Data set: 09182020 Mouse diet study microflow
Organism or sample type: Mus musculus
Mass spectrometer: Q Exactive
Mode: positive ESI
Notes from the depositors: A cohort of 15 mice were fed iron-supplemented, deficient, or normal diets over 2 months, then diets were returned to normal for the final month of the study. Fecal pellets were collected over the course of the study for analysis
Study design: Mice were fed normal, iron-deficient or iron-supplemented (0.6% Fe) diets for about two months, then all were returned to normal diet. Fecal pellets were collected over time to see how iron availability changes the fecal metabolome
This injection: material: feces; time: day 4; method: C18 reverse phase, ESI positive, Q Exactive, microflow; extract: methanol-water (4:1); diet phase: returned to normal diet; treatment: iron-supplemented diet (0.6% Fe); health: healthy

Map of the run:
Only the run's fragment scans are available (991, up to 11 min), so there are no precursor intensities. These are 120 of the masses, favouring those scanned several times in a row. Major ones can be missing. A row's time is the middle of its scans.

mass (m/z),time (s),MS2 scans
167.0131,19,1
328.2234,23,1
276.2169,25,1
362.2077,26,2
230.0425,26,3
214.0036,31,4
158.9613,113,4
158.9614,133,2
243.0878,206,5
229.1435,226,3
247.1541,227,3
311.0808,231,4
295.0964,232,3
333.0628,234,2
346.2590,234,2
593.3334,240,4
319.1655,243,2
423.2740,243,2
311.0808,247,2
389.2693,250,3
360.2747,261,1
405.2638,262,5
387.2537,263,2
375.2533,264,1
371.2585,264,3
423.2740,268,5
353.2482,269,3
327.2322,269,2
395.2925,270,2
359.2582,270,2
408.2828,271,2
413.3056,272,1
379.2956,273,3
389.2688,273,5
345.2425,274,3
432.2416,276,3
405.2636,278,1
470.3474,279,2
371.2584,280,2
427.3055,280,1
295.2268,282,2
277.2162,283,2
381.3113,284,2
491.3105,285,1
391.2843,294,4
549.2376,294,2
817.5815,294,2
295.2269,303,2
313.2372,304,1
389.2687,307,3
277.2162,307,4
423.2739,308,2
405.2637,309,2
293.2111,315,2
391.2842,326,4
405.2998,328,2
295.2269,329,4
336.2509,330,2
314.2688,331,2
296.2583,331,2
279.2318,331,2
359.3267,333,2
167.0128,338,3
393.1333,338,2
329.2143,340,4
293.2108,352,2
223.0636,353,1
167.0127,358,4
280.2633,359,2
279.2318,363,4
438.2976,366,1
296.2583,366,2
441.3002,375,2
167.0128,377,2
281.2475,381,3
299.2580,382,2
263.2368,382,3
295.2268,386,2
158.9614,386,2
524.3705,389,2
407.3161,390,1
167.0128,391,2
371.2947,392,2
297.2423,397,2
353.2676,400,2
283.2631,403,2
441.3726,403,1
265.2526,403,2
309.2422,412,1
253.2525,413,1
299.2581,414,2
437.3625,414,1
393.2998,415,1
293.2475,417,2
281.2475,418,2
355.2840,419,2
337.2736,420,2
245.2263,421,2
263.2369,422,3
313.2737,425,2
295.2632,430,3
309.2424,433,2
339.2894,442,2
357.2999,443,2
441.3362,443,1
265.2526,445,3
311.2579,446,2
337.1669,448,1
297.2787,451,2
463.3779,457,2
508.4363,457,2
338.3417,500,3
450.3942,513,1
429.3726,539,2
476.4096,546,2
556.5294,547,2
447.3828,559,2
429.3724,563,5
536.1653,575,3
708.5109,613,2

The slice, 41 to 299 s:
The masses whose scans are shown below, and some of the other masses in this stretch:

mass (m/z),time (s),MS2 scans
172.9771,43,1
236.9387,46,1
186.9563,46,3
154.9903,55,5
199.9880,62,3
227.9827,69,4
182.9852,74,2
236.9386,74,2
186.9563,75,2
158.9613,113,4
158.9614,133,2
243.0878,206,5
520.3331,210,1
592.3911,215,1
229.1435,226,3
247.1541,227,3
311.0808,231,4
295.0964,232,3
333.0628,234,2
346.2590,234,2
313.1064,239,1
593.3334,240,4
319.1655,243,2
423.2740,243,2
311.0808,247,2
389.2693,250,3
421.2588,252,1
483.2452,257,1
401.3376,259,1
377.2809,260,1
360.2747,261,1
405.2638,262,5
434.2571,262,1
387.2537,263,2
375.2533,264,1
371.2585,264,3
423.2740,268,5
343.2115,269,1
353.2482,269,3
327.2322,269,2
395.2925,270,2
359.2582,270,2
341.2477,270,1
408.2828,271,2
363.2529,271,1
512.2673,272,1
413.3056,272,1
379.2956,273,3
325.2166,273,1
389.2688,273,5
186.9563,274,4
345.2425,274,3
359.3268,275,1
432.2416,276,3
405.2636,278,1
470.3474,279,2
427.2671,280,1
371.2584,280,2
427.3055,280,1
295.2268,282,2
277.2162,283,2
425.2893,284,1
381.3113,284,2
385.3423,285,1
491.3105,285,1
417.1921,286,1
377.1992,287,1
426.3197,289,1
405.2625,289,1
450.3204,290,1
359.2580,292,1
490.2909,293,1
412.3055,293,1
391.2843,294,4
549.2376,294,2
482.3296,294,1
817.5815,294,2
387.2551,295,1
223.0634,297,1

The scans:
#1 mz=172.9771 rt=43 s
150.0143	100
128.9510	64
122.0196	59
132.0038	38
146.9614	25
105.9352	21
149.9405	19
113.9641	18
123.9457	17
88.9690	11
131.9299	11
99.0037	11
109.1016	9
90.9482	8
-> Likely inorganic or metal-containing ion.

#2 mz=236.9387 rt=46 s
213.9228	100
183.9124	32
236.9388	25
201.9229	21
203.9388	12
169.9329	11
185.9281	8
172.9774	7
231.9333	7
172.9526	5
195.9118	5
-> Likely inorganic or metal-containing ion.

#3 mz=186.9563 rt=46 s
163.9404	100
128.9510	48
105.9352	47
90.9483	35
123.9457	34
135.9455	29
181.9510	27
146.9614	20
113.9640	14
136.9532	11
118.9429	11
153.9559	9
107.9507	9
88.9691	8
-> Likely inorganic or metal-containing ion.

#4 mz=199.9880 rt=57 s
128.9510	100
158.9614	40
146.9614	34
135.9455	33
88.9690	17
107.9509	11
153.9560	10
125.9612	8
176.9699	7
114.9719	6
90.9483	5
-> Likely inorganic or metal-containing ion.

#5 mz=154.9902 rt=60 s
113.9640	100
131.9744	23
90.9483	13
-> Likely inorganic or metal-containing ion.

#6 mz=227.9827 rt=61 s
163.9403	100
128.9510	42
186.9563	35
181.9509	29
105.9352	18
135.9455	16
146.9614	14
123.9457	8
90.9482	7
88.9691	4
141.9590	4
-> Likely inorganic or metal-containing ion.

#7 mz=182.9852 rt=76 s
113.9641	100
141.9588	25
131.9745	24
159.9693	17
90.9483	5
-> Likely inorganic or metal-containing ion.

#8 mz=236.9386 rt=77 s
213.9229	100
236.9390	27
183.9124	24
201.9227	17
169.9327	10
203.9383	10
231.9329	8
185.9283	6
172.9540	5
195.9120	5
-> Likely inorganic or metal-containing ion.

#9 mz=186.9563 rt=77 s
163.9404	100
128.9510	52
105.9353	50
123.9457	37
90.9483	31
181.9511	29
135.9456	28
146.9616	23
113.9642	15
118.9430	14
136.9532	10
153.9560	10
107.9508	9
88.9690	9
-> Likely inorganic or metal-containing ion.

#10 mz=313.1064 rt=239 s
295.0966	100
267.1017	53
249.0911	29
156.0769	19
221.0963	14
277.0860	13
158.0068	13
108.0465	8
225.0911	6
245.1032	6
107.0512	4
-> Ion formula probably C18H17O5+.
Peak formulas, by exact mass: 295.0966 C18H15O4+ (loss of H2O); 277.0860 C18H13O3+ (loss of 2 H2O); 267.1017 C17H15O3+ (loss of CH2O2); 249.0911 C17H13O2+ (loss of CH2O2 + H2O); 225.0911 C15H13O2+ (loss of C3H4O3); 221.0963 C16H13O+ (loss of C2H4O4)

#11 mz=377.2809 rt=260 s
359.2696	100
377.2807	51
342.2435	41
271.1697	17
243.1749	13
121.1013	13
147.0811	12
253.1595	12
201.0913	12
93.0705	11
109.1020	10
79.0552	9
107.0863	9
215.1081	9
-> C22H37N2O3+; most likely C22H36N2O3 as [M+H]+. No structure assigned.
Peak formulas, by exact mass: 377.2807 C22H37N2O3+ precursor; 359.2696 C22H35N2O2+ (loss of H2O); 342.2435 C22H32NO2+ (loss of H2O + NH3); 243.1749 C17H23O+; 201.0913 C13H13O2+; 147.0811 C10H11O+; 109.1020 C8H13+; 107.0863 C8H11+; 93.0705 C7H9+; 79.0552 C6H7+

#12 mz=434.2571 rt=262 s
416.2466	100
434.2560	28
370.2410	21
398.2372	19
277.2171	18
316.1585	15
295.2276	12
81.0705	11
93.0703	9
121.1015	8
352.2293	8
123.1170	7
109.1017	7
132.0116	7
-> C21H40NO6S+; most likely C21H39NO6S as [M+H]+. No structure assigned.
Peak formulas, by exact mass: 434.2560 C21H40NO6S+ precursor; 416.2466 C21H38NO5S+ (loss of H2O); 398.2372 C21H36NO4S+ (loss of 2 H2O); 370.2410 C20H36NO3S+ (loss of CH2O2 + H2O); 316.1585 C15H26NO4S+; 295.2276 C18H31O3+; 277.2171 C18H29O2+; 132.0116 C4H6NO2S+; 123.1170 C9H15+; 109.1017 C8H13+; 93.0703 C7H9+; 81.0705 C6H9+

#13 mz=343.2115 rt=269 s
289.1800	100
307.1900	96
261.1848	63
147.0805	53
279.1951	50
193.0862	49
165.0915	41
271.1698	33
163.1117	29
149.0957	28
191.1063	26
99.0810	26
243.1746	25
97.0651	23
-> C18H31O6+; most likely C18H30O6 as [M+H]+. No structure assigned.
Peak formulas, by exact mass: 289.1800 C18H25O3+ (loss of 3 H2O); 271.1698 C18H23O2+; 261.1848 C17H25O2+; 243.1746 C17H23O+; 165.0915 C10H13O2+; 163.1117 C11H15O+; 149.0957 C10H13O+; 147.0805 C10H11O+; 99.0810 C6H11O+; 97.0651 C6H9O+

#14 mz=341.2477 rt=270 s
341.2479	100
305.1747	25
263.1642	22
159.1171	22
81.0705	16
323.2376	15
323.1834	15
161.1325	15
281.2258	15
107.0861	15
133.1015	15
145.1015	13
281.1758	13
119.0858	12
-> Ion formula probably C23H33O2+.
Chance of each structure for C23H32O2 [M+H]+: CC12CCC(O)C=C1CCC1C2CCC2(C)C(c3ccoc3)CCC12 (6%); C#CC1(OC(C)=O)CCC2C3CCC4CC=CCC4(C)C3CCC21C (5%); Medrogestone, CC(=O)C1(C)CCC2C3C=C(C)C4=CC(=O)CCC4(C)C3CCC21C (3%); something else (86%)
Peak formulas, by exact mass: 341.2479 C23H33O2+ precursor; 323.2376 C23H31O+ (loss of H2O); 161.1325 C12H17+; 159.1171 C12H15+; 145.1015 C11H13+; 133.1015 C10H13+; 119.0858 C9H11+; 107.0861 C8H11+; 81.0705 C6H9+

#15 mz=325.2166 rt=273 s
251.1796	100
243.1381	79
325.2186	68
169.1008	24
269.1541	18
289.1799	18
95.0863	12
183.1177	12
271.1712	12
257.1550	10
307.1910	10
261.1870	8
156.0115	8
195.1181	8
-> C22H29O2+; most likely C22H32O4 as [M+H-2H2O]+. No structure assigned.
Chance of each structure for C22H32O4 [M+H-2H2O]+: CCOC(=O)C1(C)CCCC2(C)c3ccc(C(C)(C)O)cc3C(O)CC12 (in silico) (13%); something else (87%)
Peak formulas, by exact mass: 325.2186 C22H29O2+ precursor; 269.1541 C18H21O2+ (loss of C4H8); 257.1550 C17H21O2+ (loss of C5H8); 251.1796 C19H23+ (loss of C3H6O2); 243.1381 C16H19O2+ (loss of C6H10); 195.1181 C15H15+; 183.1177 C14H15+; 169.1008 C13H13+; 95.0863 C7H11+

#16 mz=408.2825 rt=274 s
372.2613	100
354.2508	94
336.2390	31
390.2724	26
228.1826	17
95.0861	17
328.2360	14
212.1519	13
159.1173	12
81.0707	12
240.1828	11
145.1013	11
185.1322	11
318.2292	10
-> Mass differences fit H2O to 390.2724, 2 H2O to 372.2613, 3 H2O to 354.2508. Small ions: 159.1173 C12H15+, 145.1013 C11H13+, 95.0861 C7H11+. Formula: undetermined. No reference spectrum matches.

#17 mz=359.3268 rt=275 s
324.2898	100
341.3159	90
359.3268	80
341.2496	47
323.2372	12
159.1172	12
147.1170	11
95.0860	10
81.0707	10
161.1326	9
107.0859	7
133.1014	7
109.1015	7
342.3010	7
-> C20H43N2O3+; most likely C20H42N2O3 as [M+H]+. No structure assigned.

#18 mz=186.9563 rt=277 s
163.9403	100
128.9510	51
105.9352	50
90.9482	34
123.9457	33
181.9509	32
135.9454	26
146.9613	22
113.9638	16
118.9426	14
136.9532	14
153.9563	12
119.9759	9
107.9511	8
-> Likely inorganic or metal-containing ion.

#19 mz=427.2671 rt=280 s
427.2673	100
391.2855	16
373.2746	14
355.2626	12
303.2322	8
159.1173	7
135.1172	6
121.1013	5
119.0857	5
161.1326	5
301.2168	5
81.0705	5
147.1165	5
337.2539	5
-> Small ions: 161.1326 C12H17+, 159.1173 C12H15+, 119.0857 C9H11+, 81.0705 C6H9+. Formula: undetermined. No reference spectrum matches.

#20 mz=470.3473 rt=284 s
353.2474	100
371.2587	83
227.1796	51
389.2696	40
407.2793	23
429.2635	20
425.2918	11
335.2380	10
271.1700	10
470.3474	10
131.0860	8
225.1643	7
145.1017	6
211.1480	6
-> Ion formula probably C26H48NO6+.
Peak formulas, by exact mass: 470.3474 C26H48NO6+ precursor; 425.2918 C24H41O6+ (loss of C2H7N); 407.2793 C24H39O5+; 389.2696 C24H37O4+; 371.2587 C24H35O3+; 353.2474 C24H33O2+; 227.1796 C17H23+; 225.1643 C17H21+; 211.1480 C16H19+; 145.1017 C11H13+; 131.0860 C10H11+

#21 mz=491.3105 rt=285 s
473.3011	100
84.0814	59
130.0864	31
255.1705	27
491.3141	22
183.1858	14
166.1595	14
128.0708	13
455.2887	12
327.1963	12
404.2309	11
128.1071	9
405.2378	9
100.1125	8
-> Ion formula probably C27H43N2O6+.
Peak formulas, by exact mass: 491.3141 C27H43N2O6+ precursor; 473.3011 C27H41N2O5+ (loss of H2O); 404.2309 C22H32N2O5+•; 327.1963 C21H27O3+; 255.1705 C13H23N2O3+; 183.1858 C11H23N2+; 166.1595 C11H20N+; 130.0864 C6H12NO2+; 128.1071 C7H14NO+; 128.0708 C6H10NO2+; 100.1125 C6H14N+; 84.0814 C5H10N+

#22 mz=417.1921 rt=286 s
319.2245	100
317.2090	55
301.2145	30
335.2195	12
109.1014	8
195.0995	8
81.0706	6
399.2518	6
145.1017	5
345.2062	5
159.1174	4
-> Ion formula probably C18H34NaO7S+.
Chance of each structure for C18H34O7S [M+Na]+: 8-(3-octyloxiran-2-yl)-8-sulfooctaneperoxoic acid, CCCCCCCCC1OC1C(CCCCCCC(=O)OO)S(=O)(=O)O (8%); 9-(3-heptyloxiran-2-yl)-9-sulfononaneperoxoic acid, CCCCCCCC1OC1C(CCCCCCCC(=O)OO)S(=O)(=O)O (7%); 10-hydroxy-11-(3-pentyloxiran-2-yl)-9-sulfoundecanoic acid, CCCCCC1OC1CC(O)C(CCCCCCCC(=O)O)S(=O)(=O)O (6%); something else (79%)
Peak formulas, by exact mass: 335.2195 C18H32NaO4+ (loss of H2O3S); 319.2245 C18H32NaO3+ (loss of H2O4S); 195.0995 C9H16NaO3+; 159.1174 C12H15+; 145.1017 C11H13+; 109.1014 C8H13+; 81.0706 C6H9+

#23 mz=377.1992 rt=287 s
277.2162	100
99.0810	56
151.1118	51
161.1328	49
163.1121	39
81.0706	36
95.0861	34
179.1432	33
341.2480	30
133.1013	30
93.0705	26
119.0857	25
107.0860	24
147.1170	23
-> Small ions: 163.1121 C11H15O+, 161.1328 C12H17+, 151.1118 C10H15O+, 147.1170 C11H15+, 133.1013 C10H13+, 119.0857 C9H11+, 107.0860 C8H11+, 99.0810 C6H11O+, 95.0861 C7H11+, 93.0705 C7H9+. Formula candidates: C21H30ClN2O2+, score 0.16; C18H33O6S+, score 0.13. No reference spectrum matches.

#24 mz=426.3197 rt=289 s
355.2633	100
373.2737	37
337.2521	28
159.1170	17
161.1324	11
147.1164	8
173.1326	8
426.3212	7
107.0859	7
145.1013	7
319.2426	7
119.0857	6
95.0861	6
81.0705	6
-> [M+NH4]+ of C24H40O5, probably Muricholic acid, CC(CCC(=O)O)C1CCC2C3C(O)C(O)C4CC(O)CCC4(C)C3CCC12C.
Chance of each structure for C24H40O5 [M+NH4]+: Muricholic acid, CC(CCC(=O)O)C1CCC2C3C(O)C(O)C4CC(O)CCC4(C)C3CCC12C (73%); CC(CCC(=O)O)C1CCC2C3C(O)CC4CC(O)CCC4(C)C3C(O)CC12C (5%); something else (22%)
Peak formulas, by exact mass: 426.3212 C24H44NO5+ precursor; 373.2737 C24H37O3+ (loss of 2 H2O + NH3); 355.2633 C24H35O2+; 173.1326 C13H17+; 161.1324 C12H17+; 159.1170 C12H15+; 147.1164 C11H15+; 145.1013 C11H13+; 119.0857 C9H11+; 107.0859 C8H11+; 95.0861 C7H11+; 81.0705 C6H9+

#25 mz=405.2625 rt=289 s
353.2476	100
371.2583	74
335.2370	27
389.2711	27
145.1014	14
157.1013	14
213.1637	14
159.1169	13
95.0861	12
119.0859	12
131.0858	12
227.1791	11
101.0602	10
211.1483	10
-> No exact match. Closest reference: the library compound, CC(CCC(=O)OCC#CCO)C1CCC2C3C(O)CC4CC(O)CCC4(C)C3CC(=O)C12C ([M+H]+ 475.3054), shifted by -70.0419 (-C4H6O). Ion C24H37O5+, neutral C24H36O5. The link is tentative.
Peak formulas, by exact mass: 213.1637 C16H21+; 211.1483 C16H19+; 159.1169 C12H15+; 157.1013 C12H13+; 145.1014 C11H13+; 131.0858 C10H11+; 119.0859 C9H11+; 95.0861 C7H11+

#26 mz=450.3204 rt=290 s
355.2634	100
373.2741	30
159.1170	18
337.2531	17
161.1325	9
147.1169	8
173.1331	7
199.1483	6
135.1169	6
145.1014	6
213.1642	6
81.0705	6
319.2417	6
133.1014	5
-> C26H44NO5+; most likely C26H40O5 as [M+NH4]+. No structure assigned.
Chance of each structure for C26H40O5 [M+NH4]+: CC(=O)OC1CCC2(C)C(CC(=O)C3C2CCC2(C)C(C(C)CCC(=O)O)CCC32)C1 (10%); CC(=O)OC1CCC2(C)C(C1)C(=O)CC1C2CCC2(C)C(C(C)CCC(=O)O)CCC12 (in silico) (4%); something else (86%)
Peak formulas, by exact mass: 373.2741 C24H37O3+ (loss of C2H7NO2); 355.2634 C24H35O2+; 337.2531 C24H33O+; 213.1642 C16H21+; 199.1483 C15H19+; 173.1331 C13H17+; 161.1325 C12H17+; 159.1170 C12H15+; 147.1169 C11H15+; 145.1014 C11H13+; 133.1014 C10H13+; 81.0705 C6H9+

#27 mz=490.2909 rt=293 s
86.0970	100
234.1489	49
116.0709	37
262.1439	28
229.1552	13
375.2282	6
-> C26H40N3O6+; most likely C26H39N3O6 as [M+H]+. No structure assigned. Likely class: Carboxylic acids and derivatives.
Peak formulas, by exact mass: 375.2282 C21H31N2O4+; 262.1439 C15H20NO3+; 234.1489 C14H20NO2+; 229.1552 C11H21N2O3+; 116.0709 C5H10NO2+; 86.0970 C5H12N+

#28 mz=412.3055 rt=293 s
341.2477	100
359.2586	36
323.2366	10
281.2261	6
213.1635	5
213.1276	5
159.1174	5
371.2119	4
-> Tentatively Norcholic acid, CC(CC(=O)O)C1CCC2C3C(O)CC4CC(O)CCC4(C)C3CC(O)C12C (C23H38O5, [M+NH4]+).
Chance of each structure for C23H38O5 [M+NH4]+: Norcholic acid, CC(CC(=O)O)C1CCC2C3C(O)CC4CC(O)CCC4(C)C3CC(O)C12C (53%); CC(CCC(=O)O)C1CCC2C1C(O)CC1C2C(O)CC2CC(O)CCC21C (8%); CC(CCC(=O)O)C1CCC2C3C(O)CC4CC(O)CCC4C3CC(O)C12C (5%); Noravicholic acid, CC(CC(=O)O)C1C(O)CC2C3C(O)CC4CC(O)CCC4(C)C3CCC21C (4%); CC(CCC(=O)O)C1C(O)CC2C1CCC1C2C(O)CC2CC(O)CCC21C (4%); something else (26%)
Peak formulas, by exact mass: 359.2586 C23H35O3+ (loss of 2 H2O + NH3); 341.2477 C23H33O2+; 323.2366 C23H31O+; 281.2261 C21H29+; 213.1635 C16H21+; 213.1276 C15H17O+; 159.1174 C12H15+

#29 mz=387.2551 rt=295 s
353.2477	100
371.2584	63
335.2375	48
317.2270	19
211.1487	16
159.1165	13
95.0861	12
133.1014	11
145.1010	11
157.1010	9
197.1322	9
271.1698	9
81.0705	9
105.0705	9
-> Small ions: 133.1014 C10H13+, 105.0705 C8H9+, 95.0861 C7H11+, 81.0705 C6H9+. Formula: undetermined. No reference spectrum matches.

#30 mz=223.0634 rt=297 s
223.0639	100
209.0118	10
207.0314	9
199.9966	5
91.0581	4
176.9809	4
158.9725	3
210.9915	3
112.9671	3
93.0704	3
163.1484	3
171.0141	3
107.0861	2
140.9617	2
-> Likely chromium adduct ion: CrC7H18NO2Na+.

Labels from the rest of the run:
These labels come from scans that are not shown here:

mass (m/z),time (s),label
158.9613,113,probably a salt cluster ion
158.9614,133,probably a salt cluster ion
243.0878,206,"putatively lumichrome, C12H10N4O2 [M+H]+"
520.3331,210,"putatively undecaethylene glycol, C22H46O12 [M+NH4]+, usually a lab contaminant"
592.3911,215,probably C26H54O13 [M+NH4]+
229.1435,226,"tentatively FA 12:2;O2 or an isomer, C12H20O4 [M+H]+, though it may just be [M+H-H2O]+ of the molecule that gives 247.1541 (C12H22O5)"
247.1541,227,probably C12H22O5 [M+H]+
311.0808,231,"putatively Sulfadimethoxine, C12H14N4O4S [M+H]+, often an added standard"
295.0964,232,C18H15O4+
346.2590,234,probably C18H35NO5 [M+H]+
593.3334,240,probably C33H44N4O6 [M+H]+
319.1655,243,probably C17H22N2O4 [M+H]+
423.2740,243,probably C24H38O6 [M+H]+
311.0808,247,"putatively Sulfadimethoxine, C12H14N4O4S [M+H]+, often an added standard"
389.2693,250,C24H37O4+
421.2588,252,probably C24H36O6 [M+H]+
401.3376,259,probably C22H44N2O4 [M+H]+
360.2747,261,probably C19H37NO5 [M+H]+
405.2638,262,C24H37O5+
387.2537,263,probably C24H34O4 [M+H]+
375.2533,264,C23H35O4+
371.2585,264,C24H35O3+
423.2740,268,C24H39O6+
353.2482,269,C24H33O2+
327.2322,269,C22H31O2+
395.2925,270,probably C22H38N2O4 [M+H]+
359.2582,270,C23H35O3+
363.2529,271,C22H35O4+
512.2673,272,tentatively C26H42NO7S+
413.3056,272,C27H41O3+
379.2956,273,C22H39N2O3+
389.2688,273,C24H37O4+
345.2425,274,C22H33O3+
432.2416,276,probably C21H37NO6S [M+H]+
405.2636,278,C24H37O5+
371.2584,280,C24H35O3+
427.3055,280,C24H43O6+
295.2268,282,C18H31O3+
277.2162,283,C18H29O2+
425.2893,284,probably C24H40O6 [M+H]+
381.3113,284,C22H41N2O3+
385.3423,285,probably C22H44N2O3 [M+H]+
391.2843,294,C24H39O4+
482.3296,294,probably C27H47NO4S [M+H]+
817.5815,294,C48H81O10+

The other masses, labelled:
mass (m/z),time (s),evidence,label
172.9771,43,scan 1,probably an inorganic or metal-containing ion
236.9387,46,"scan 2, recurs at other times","probably an inorganic or metal-containing ion (perhaps background, or a peak's tail)"
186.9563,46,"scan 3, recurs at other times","probably an inorganic or metal-containing ion (perhaps background, or a peak's tail)"
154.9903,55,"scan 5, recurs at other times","probably an inorganic or metal-containing ion (perhaps background, or a peak's tail)"
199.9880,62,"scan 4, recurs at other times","probably an inorganic or metal-containing ion (perhaps background, or a peak's tail)"
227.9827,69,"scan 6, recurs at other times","probably an inorganic or metal-containing ion (perhaps background, or a peak's tail)"
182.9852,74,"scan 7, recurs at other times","probably an inorganic or metal-containing ion (perhaps background, or a peak's tail)"
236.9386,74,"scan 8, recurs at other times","probably an inorganic or metal-containing ion (perhaps background, or a peak's tail)"
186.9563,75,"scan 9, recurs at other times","probably an inorganic or metal-containing ion (perhaps background, or a peak's tail)"
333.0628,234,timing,"probably [M+Na]+ of the molecule that gives 311.0808 (putatively Sulfadimethoxine), often an added standard"
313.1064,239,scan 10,tentatively C18H17O5+
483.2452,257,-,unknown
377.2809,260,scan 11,probably C22H36N2O3 [M+H]+
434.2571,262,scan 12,probably C21H39NO6S [M+H]+
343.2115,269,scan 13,probably C18H30O6 [M+H]+
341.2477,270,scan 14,tentatively C23H33O2+
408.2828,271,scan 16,unknown
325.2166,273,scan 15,probably C22H32O4 [M+H-2H2O]+
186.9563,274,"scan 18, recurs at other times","probably an inorganic or metal-containing ion (perhaps background, or a peak's tail)"
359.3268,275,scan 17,probably C20H42N2O3 [M+H]+
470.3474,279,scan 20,tentatively C26H48NO6+
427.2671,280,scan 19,unknown
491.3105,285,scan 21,tentatively C27H43N2O6+
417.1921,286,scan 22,tentatively C18H34NaO7S+
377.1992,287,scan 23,unknown
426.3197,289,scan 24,"likely Muricholic acid, C24H40O5 [M+NH4]+"
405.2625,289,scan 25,probably C24H36O5 [M+H]+
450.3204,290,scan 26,probably C26H40O5 [M+NH4]+
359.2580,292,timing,probably [M+H-2H2O]+ of the molecule that gives 412.3055 (tentatively Norcholic acid)
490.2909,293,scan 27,probably C26H39N3O6 [M+H]+
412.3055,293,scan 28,"tentatively Norcholic acid, C23H38O5 [M+NH4]+"
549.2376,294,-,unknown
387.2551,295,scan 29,unknown
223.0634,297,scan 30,probably a chromium adduct ion

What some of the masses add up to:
- At 231 s, 2 masses probably come from one molecule, putatively Sulfadimethoxine (C12H14N4O4S), often an added standard: 311.0808 [M+H]+ and 333.0628 [M+Na]+.
- At 293 s, 2 masses probably come from one molecule, tentatively Norcholic acid (C23H38O5): 412.3055 [M+NH4]+ and 359.2580 [M+H-2H2O]+.